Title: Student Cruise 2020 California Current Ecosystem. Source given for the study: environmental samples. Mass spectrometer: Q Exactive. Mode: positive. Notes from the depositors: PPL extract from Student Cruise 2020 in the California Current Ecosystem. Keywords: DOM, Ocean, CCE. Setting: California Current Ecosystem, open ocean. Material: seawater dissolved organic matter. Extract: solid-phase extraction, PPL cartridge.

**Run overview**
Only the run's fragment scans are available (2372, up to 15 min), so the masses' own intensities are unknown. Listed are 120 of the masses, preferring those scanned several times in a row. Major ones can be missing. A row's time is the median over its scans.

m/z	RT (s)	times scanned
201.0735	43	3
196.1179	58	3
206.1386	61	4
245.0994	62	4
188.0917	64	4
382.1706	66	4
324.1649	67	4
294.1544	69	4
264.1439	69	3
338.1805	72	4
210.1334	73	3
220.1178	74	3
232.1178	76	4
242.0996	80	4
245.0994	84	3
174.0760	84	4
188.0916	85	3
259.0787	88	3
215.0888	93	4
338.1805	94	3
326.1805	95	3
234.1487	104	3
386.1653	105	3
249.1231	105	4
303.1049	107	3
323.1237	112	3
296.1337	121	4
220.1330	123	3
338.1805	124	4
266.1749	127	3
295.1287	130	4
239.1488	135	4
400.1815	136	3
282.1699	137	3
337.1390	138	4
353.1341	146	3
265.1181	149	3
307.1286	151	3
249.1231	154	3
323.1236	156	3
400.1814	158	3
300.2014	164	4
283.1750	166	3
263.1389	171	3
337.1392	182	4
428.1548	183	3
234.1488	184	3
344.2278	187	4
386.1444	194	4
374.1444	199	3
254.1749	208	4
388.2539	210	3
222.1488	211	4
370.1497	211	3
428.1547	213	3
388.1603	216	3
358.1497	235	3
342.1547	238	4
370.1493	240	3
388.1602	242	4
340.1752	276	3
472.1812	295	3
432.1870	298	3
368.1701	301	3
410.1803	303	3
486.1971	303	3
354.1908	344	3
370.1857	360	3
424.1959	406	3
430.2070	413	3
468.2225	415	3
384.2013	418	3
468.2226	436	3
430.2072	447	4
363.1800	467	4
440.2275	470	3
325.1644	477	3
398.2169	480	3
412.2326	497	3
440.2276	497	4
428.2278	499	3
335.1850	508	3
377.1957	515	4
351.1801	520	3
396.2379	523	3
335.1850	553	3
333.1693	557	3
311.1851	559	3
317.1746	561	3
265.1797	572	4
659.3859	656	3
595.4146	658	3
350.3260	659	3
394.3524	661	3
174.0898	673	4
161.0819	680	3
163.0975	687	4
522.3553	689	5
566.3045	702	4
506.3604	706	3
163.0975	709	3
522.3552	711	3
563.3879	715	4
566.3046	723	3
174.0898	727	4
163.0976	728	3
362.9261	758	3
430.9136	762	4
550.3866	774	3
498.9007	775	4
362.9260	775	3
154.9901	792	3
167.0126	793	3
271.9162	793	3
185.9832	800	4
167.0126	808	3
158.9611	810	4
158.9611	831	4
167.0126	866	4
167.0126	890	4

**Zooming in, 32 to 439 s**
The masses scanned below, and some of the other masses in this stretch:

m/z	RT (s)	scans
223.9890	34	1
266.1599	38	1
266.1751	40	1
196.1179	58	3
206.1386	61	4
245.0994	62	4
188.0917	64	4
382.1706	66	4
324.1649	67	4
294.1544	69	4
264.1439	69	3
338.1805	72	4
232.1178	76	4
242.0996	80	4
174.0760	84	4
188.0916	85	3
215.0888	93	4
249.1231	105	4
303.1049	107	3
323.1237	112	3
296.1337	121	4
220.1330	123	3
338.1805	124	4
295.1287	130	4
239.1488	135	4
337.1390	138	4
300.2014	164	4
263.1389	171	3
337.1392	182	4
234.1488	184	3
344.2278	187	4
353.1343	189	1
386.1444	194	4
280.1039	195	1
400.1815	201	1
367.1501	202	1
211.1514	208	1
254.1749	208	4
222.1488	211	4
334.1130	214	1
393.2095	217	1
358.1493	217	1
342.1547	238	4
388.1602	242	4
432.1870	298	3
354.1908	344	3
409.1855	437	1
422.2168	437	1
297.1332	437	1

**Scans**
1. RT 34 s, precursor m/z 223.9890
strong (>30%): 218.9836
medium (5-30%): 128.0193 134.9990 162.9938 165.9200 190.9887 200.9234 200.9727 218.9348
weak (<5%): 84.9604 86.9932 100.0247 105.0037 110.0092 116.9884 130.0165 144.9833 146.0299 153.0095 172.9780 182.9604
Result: Likely inorganic or metal-containing ion. This scan alone may not settle the call. Estimated probability 0.78.

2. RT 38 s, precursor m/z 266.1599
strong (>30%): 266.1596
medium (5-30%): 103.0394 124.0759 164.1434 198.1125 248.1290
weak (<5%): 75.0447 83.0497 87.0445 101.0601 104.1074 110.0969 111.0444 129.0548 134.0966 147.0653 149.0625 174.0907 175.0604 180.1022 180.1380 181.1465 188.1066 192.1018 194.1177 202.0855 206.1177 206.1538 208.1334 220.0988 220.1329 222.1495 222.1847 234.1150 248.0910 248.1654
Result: Probably not a sample metabolite as such: magnesium adduct ion, MgC13H24NO3+. Estimated probability 0.67.

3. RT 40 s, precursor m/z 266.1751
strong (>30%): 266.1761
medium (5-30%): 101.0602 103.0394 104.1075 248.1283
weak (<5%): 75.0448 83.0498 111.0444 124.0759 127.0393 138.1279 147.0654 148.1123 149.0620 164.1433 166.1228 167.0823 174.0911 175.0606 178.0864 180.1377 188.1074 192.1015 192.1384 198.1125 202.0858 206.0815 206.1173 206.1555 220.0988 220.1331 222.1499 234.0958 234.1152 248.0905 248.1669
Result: Ion formula probably C15H24NO3+. Estimated probability 0.64.
Peaks:
  m/z 266.1761 C15H24NO3+ (precursor)
  m/z 222.1499 C13H20NO2+ (C2H4O lost)
  m/z 220.1331 C13H18NO2+ (C2H6O lost)
  m/z 206.1555 C13H20NO+ (C2H4O2 lost)
  m/z 206.1173 C12H16NO2+ (C3H8O lost)
  m/z 198.1125 C10H16NO3+ (C5H8 lost)
  m/z 192.1384 C12H18NO+ (C3H6O2 lost)
  m/z 188.1074 C12H14NO+
  m/z 178.0864 C10H12NO2+ (C5H12O lost)
  m/z 166.1228 C10H16NO+ (C5H8O2 lost)
  m/z 164.1433 C11H18N+ (C4H6O3 lost)
  m/z 148.1123 C10H14N+ (C5H10O3 lost)
  m/z 138.1279 C9H16N+ (C6H8O3 lost)
  m/z 127.0393 C6H7O3+ (C9H17N lost)
  m/z 124.0759 C7H10NO+ (C8H14O2 lost)
  m/z 111.0444 C6H7O2+ (C9H17NO lost)
  m/z 104.1075 C5H14NO+ (C10H10O2 lost)
  m/z 103.0394 C4H7O3+ (C11H17N lost)
  m/z 101.0602 C5H9O2+ (C10H15NO lost)
  m/z 83.0498 C5H7O+ (C10H17NO2 lost)
  m/z 75.0448 C3H7O2+ (C12H17NO lost)

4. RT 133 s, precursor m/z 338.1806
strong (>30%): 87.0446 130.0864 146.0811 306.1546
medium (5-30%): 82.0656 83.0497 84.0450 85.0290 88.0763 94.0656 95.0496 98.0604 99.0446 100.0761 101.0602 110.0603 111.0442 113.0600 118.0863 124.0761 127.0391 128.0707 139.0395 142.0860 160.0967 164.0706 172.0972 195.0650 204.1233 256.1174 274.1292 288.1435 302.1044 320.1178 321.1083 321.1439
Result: Likely formula C14H27NO8 ([M+H]+, ion C14H28NO8+). Estimated probability 0.99. Likely class: Organooxygen compounds.
Peaks:
  m/z 306.1546 C13H24NO7+ (CH4O lost)
  m/z 274.1292 C12H20NO6+
  m/z 204.1233 C9H18NO4+ (C5H10O4 lost)
  m/z 172.0972 C8H14NO3+ (C6H14O5 lost)
  m/z 164.0706 C9H10NO2+
  m/z 160.0967 C7H14NO3+ (C7H14O5 lost)
  m/z 146.0811 C6H12NO3+ (C8H16O5 lost)
  m/z 142.0860 C7H12NO2+ (C7H16O6 lost)
  m/z 139.0395 C7H7O3+
  m/z 130.0864 C6H12NO2+
  m/z 128.0707 C6H10NO2+
  m/z 127.0391 C6H7O3+
  m/z 124.0761 C7H10NO+
  m/z 118.0863 C5H12NO2+
  m/z 113.0600 C6H9O2+
  m/z 111.0442 C6H7O2+
  m/z 110.0603 C6H8NO+
  m/z 101.0602 C5H9O2+
  m/z 100.0761 C5H10NO+
  m/z 99.0446 C5H7O2+
  m/z 98.0604 C5H8NO+
  m/z 95.0496 C6H7O+
  m/z 94.0656 C6H8N+
  m/z 88.0763 C4H10NO+
  m/z 87.0446 C4H7O2+
  m/z 85.0290 C4H5O2+
  m/z 84.0450 C4H6NO+
  m/z 83.0497 C5H7O+
  m/z 82.0656 C5H8N+

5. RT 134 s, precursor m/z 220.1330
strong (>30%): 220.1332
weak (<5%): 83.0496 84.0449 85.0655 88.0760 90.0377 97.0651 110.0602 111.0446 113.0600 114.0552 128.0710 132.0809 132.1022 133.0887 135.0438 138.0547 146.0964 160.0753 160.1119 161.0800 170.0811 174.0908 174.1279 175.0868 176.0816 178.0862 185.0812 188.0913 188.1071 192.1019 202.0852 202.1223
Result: Composition C13H18NO2+; not identified further. Estimated probability 1.00.
Peaks:
  m/z 220.1332 C13H18NO2+ (precursor)
  m/z 202.1223 C13H16NO+ (H2O lost)
  m/z 192.1019 C11H14NO2+ (C2H4 lost)
  m/z 188.1071 C12H14NO+ (CH4O lost)
  m/z 178.0862 C10H12NO2+ (C3H6 lost)
  m/z 174.1279 C12H16N+ (CH2O2 lost)
  m/z 160.1119 C11H14N+ (C2H4O2 lost)
  m/z 160.0753 C10H10NO+ (C3H8O lost)
  m/z 146.0964 C10H12N+ (C3H6O2 lost)
  m/z 138.0547 C7H8NO2+ (C6H10 lost)
  m/z 135.0438 C8H7O2+ (C5H11N lost)
  m/z 132.1022 C6H14NO2+ (C7H4 lost)
  m/z 132.0809 C9H10N+ (C4H8O2 lost)
  m/z 128.0710 C6H10NO2+ (C7H8 lost)
  m/z 114.0552 C5H8NO2+ (C8H10 lost)
  m/z 113.0600 C6H9O2+ (C7H9N lost)
  m/z 111.0446 C6H7O2+ (C7H11N lost)
  m/z 110.0602 C6H8NO+ (C7H10O lost)
  m/z 97.0651 C6H9O+ (C7H9NO lost)
  m/z 88.0760 C4H10NO+ (C9H8O lost)
  m/z 85.0655 C5H9O+ (C8H9NO lost)
  m/z 84.0449 C4H6NO+ (C9H12O lost)
  m/z 83.0496 C5H7O+ (C8H11NO lost)

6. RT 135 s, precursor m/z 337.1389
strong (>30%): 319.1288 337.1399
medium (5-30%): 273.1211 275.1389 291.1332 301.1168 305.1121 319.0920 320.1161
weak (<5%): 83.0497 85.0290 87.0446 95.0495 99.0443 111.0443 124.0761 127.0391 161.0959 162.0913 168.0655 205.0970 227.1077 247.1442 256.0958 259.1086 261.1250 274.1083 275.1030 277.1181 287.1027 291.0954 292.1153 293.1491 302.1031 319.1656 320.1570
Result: Likely formula C16H20N2O6 ([M+H]+, ion C16H21N2O6+). Estimated probability 0.77.
Peaks:
  m/z 337.1399 C16H21N2O6+ (precursor)
  m/z 319.1288 C16H19N2O5+ (H2O lost)
  m/z 302.1031 C16H16NO5+ (H2O + NH3 lost)
  m/z 287.1027 C15H15N2O4+
  m/z 277.1181 C14H17N2O4+ (C2H4O2 lost)
  m/z 275.1389 C15H19N2O3+ (CH2O3 lost)
  m/z 275.1030 C14H15N2O4+ (C2H6O2 lost)
  m/z 274.1083 C15H16NO4+ (CH5NO2 lost)
  m/z 273.1211 C12H19NO6+•
  m/z 261.1250 C14H17N2O3+ (C2H4O3 lost)
  m/z 259.1086 C14H15N2O3+ (C2H6O3 lost)
  m/z 247.1442 C14H19N2O2+ (C2H2O4 lost)
  m/z 227.1077 C15H15O2+ (CH6N2O4 lost)
  m/z 205.0970 C11H13N2O2+ (C5H8O4 lost)
  m/z 168.0655 C8H10NO3+ (C8H11NO3 lost)
  m/z 162.0913 C10H12NO+ (C6H9NO5 lost)
  m/z 161.0959 C11H13O+ (C5H8N2O5 lost)
  m/z 127.0391 C6H7O3+
  m/z 124.0761 C7H10NO+
  m/z 111.0443 C6H7O2+
  m/z 99.0443 C5H7O2+
  m/z 95.0495 C6H7O+
  m/z 87.0446 C4H7O2+
  m/z 85.0290 C4H5O2+
  m/z 83.0497 C5H7O+

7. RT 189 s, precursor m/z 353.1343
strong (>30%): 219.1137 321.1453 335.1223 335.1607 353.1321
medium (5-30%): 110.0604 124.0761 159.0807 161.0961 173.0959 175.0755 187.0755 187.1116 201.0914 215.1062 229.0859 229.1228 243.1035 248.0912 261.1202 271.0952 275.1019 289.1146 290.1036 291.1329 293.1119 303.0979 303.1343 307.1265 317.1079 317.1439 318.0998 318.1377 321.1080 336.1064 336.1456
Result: Ion formula probably C16H21N2O7+. This scan alone may not settle the call.

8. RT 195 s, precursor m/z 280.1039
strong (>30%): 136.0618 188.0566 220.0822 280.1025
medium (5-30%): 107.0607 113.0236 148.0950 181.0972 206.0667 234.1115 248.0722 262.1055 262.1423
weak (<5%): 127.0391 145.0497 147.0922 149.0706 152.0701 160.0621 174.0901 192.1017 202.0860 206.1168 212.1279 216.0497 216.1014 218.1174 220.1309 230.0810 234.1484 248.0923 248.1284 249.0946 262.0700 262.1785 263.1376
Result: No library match. No formula scored well. Small ions: 113.0236 C5H5O3+, 107.0607 C6H7N2+.

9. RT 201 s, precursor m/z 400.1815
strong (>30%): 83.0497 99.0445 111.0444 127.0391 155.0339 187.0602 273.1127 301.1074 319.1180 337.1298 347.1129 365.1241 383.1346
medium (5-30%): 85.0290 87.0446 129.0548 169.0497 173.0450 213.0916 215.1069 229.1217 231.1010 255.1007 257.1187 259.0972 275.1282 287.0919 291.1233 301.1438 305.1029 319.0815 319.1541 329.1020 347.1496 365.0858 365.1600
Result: Composition C15H30NO11+; not identified further. This scan alone may not settle the call. Much of the strong signal is not assigned to this ion.

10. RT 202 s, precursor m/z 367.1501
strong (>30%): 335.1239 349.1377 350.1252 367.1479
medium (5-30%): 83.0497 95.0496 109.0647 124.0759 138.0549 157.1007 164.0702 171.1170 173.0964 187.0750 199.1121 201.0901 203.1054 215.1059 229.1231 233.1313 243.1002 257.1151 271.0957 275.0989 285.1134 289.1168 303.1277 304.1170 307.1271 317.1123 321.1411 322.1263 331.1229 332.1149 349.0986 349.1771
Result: Composition C17H23N2O7+; not identified further. This scan alone may not settle the call.

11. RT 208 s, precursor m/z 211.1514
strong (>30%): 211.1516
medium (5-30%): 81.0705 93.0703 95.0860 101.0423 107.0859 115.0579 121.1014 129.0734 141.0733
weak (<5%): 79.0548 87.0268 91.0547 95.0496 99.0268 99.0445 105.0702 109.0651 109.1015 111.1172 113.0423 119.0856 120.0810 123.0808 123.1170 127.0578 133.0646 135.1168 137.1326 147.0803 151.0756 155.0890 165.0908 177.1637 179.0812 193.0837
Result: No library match. Formula candidates: C13H23S+, score 0.88. If C13H23S+: assigned product ions: 177.1637 C13H21+, 155.0890 C9H15S+, 141.0733 C8H13S+, 137.1326 C10H17+, 135.1168 C10H15+, 129.0734 C7H13S+, 127.0578 C7H11S+, 123.1170 C9H15+, 121.1014 C9H13+, 119.0856 C9H11+, 115.0579 C6H11S+, 113.0423 C6H9S+, 111.1172 C8H15+, 109.1015 C8H13+, 107.0859 C8H11+, 105.0702 C8H9+, 101.0423 C5H9S+, 99.0268 C5H7S+, 95.0860 C7H11+, 93.0703 C7H9+, 91.0547 C7H7+, 87.0268 C4H7S+, 81.0705 C6H9+, 79.0548 C6H7+. Precursor loses H2S to 177.1637, C4H8 to 155.0890.

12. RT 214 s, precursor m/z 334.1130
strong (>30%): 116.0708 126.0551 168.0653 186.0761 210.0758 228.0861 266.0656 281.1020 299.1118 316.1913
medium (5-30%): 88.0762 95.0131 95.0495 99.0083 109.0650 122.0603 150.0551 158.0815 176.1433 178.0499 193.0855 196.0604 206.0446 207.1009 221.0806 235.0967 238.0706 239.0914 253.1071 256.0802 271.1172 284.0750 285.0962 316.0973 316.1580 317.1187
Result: Likely formula C13H19NO9 ([M+H]+, ion C13H20NO9+). Estimated probability 0.84.
Peaks:
  m/z 239.0914 C12H15O5+ (CH5NO4 lost)
  m/z 221.0806 C12H13O4+
  m/z 210.0758 C10H12NO4+ (C3H8O5 lost)
  m/z 206.0446 C10H8NO4+
  m/z 196.0604 C9H10NO4+ (C4H10O5 lost)
  m/z 193.0855 C11H13O3+ (C2H7NO6 lost)
  m/z 186.0761 C8H12NO4+ (C5H8O5 lost)
  m/z 178.0499 C9H8NO3+
  m/z 168.0653 C8H10NO3+ (C5H10O6 lost)
  m/z 158.0815 C7H12NO3+ (C6H8O6 lost)
  m/z 150.0551 C8H8NO2+ (C5H12O7 lost)
  m/z 126.0551 C6H8NO2+
  m/z 122.0603 C7H8NO+
  m/z 116.0708 C5H10NO2+
  m/z 109.0650 C7H9O+
  m/z 99.0083 C4H3O3+
  m/z 95.0495 C6H7O+
  m/z 95.0131 C5H3O2+
  m/z 88.0762 C4H10NO+

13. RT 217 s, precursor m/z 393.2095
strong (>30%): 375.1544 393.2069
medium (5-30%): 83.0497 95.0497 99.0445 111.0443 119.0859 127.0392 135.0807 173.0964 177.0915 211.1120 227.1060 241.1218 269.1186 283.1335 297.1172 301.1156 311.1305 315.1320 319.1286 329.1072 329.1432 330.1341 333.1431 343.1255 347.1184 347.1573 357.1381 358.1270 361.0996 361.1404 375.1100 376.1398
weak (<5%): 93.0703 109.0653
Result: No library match. No formula scored well. Small ions: 135.0807 C9H11O+, 127.0392 C6H7O3+, 119.0859 C9H11+, 111.0443 C6H7O2+, 109.0653 C7H9O+, 99.0445 C5H7O2+, 95.0497 C6H7O+, 93.0703 C7H9+, 83.0497 C5H7O+.

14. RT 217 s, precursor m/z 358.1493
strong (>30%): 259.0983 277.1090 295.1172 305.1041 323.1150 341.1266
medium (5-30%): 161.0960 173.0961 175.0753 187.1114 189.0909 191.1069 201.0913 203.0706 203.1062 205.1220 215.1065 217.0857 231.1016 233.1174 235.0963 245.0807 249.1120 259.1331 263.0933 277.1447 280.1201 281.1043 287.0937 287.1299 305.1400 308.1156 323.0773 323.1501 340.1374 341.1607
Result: Likely formula C16H20O8 ([M+NH4]+, ion C16H24NO8+).

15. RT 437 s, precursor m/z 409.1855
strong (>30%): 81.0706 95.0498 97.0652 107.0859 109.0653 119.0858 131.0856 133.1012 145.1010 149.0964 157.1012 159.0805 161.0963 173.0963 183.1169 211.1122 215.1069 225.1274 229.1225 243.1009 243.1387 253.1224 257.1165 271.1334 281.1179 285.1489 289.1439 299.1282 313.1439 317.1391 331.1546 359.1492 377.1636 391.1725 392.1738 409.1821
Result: Composition C21H29O8+; not identified further. Estimated probability 1.00.
Peaks:
  m/z 409.1821 C21H29O8+ (precursor)
  m/z 359.1492 C20H23O6+
  m/z 331.1546 C19H23O5+ (C2H6O3 lost)
  m/z 317.1391 C18H21O5+ (C3H8O3 lost)
  m/z 313.1439 C19H21O4+
  m/z 299.1282 C18H19O4+
  m/z 289.1439 C17H21O4+ (C4H8O4 lost)
  m/z 285.1489 C18H21O3+ (C3H8O5 lost)
  m/z 281.1179 C18H17O3+
  m/z 271.1334 C17H19O3+ (C4H10O5 lost)
  m/z 243.1387 C16H19O2+ (C5H10O6 lost)
  m/z 229.1225 C15H17O2+ (C6H12O6 lost)
  m/z 225.1274 C16H17O+ (C5H12O7 lost)
  m/z 215.1069 C14H15O2+ (C7H14O6 lost)
  m/z 211.1122 C15H15O+ (C6H14O7 lost)
  m/z 183.1169 C14H15+
  m/z 173.0963 C12H13O+
  m/z 161.0963 C11H13O+
  m/z 159.0805 C11H11O+
  m/z 157.1012 C12H13+
  m/z 149.0964 C10H13O+
  m/z 145.1010 C11H13+
  m/z 133.1012 C10H13+
  m/z 131.0856 C10H11+
  m/z 119.0858 C9H11+
  m/z 109.0653 C7H9O+
  m/z 107.0859 C8H11+
  m/z 97.0652 C6H9O+
  m/z 95.0498 C6H7O+
  m/z 81.0706 C6H9+

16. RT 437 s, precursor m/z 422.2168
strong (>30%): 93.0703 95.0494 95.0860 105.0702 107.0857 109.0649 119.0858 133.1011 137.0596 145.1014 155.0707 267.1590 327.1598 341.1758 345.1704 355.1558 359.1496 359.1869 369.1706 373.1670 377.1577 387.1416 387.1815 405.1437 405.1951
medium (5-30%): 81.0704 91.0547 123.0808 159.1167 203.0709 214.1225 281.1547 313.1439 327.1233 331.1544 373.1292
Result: Composition C22H32NO7+; not identified further. Estimated probability 0.98.
Peaks:
  m/z 387.1815 C22H27O6+ (H2O + NH3 lost)
  m/z 373.1670 C21H25O6+
  m/z 369.1706 C22H25O5+ (2 H2O + NH3 lost)
  m/z 359.1869 C21H27O5+ (CH5NO2 lost)
  m/z 359.1496 C20H23O6+
  m/z 355.1558 C21H23O5+
  m/z 345.1704 C20H25O5+ (C2H7NO2 lost)
  m/z 341.1758 C21H25O4+
  m/z 331.1544 C19H23O5+ (C3H9NO2 lost)
  m/z 327.1598 C20H23O4+
  m/z 327.1233 C19H19O5+
  m/z 313.1439 C19H21O4+
  m/z 281.1547 C19H21O2+
  m/z 267.1590 C15H23O4+ (C7H9NO3 lost)
  m/z 214.1225 C14H16NO+
  m/z 203.0709 C12H11O3+
  m/z 159.1167 C12H15+
  m/z 155.0707 C8H11O3+
  m/z 145.1014 C11H13+
  m/z 137.0596 C8H9O2+
  m/z 133.1011 C10H13+
  m/z 123.0808 C8H11O+
  m/z 119.0858 C9H11+
  m/z 109.0649 C7H9O+
  m/z 107.0857 C8H11+
  m/z 105.0702 C8H9+
  m/z 95.0860 C7H11+
  m/z 95.0494 C6H7O+
  m/z 93.0703 C7H9+
  m/z 91.0547 C7H7+
  m/z 81.0704 C6H9+

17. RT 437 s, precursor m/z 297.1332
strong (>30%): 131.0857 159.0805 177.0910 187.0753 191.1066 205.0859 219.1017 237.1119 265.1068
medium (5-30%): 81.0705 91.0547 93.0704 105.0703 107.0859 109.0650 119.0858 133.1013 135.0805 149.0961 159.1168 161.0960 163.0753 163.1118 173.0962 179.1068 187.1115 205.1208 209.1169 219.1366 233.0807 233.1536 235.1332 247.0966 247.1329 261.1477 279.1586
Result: Likely formula C15H20O6 ([M+H]+, ion C15H21O6+). Estimated probability 0.95.
Peaks:
  m/z 247.0966 C14H15O4+
  m/z 237.1119 C13H17O4+ (C2H4O2 lost)
  m/z 235.1332 C14H19O3+ (CH2O3 lost)
  m/z 233.0807 C13H13O4+
  m/z 219.1017 C13H15O3+ (C2H6O3 lost)
  m/z 209.1169 C12H17O3+ (C3H4O3 lost)
  m/z 205.0859 C12H13O3+ (C3H8O3 lost)
  m/z 191.1066 C12H15O2+ (C3H6O4 lost)
  m/z 187.1115 C13H15O+ (C2H6O5 lost)
  m/z 187.0753 C12H11O2+
  m/z 179.1068 C11H15O2+ (C4H6O4 lost)
  m/z 177.0910 C11H13O2+ (C4H8O4 lost)
  m/z 173.0962 C12H13O+ (C3H8O5 lost)
  m/z 163.1118 C11H15O+ (C4H6O5 lost)
  m/z 163.0753 C10H11O2+ (C5H10O4 lost)
  m/z 161.0960 C11H13O+ (C4H8O5 lost)
  m/z 159.1168 C12H15+ (C3H6O6 lost)
  m/z 159.0805 C11H11O+ (C4H10O5 lost)
  m/z 149.0961 C10H13O+ (C5H8O5 lost)
  m/z 135.0805 C9H11O+ (C6H10O5 lost)
  m/z 133.1013 C10H13+ (C5H8O6 lost)
  m/z 131.0857 C10H11+ (C5H10O6 lost)
  m/z 119.0858 C9H11+ (C6H10O6 lost)
  m/z 109.0650 C7H9O+ (C8H12O5 lost)
  m/z 107.0859 C8H11+ (C7H10O6 lost)
  m/z 105.0703 C8H9+ (C7H12O6 lost)
  m/z 93.0704 C7H9+
  m/z 91.0547 C7H7+
  m/z 81.0705 C6H9+

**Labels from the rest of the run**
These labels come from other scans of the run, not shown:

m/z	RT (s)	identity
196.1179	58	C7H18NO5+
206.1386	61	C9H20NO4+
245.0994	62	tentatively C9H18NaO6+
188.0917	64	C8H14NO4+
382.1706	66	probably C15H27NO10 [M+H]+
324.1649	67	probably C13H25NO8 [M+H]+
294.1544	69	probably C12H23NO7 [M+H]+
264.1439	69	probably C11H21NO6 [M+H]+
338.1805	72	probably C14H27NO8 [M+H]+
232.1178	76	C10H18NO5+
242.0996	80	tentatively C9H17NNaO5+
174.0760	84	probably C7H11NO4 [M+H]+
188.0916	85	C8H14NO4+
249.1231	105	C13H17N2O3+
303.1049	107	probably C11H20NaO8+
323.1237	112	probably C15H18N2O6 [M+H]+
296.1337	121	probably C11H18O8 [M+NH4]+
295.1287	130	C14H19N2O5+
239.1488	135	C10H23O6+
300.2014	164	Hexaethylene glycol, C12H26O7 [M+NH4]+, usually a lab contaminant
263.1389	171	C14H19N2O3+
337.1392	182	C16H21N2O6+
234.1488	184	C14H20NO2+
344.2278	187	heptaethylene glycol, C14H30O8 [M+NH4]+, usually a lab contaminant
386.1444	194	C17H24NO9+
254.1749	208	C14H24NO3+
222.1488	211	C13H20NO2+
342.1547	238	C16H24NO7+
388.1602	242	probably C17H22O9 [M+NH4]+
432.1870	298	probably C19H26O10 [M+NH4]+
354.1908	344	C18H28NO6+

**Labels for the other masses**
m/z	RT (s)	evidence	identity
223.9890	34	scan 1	probably an inorganic or metal-containing ion
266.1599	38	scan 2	probably a magnesium adduct ion
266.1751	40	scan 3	tentatively C15H24NO3+
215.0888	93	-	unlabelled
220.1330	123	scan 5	C13H18NO2+
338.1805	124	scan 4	probably C14H27NO8 [M+H]+
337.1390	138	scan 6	probably C16H20N2O6 [M+H]+
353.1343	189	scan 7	tentatively C16H21N2O7+
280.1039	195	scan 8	unlabelled
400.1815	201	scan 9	probably C15H30NO11+ (the spectrum may be mixed)
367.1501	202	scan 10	probably C17H23N2O7+
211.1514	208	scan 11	unlabelled
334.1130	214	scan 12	probably C13H19NO9 [M+H]+
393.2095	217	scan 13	unlabelled
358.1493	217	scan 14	probably C16H20O8 [M+NH4]+
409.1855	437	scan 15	C21H29O8+
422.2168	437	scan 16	C22H32NO7+
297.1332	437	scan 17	probably C15H20O6 [M+H]+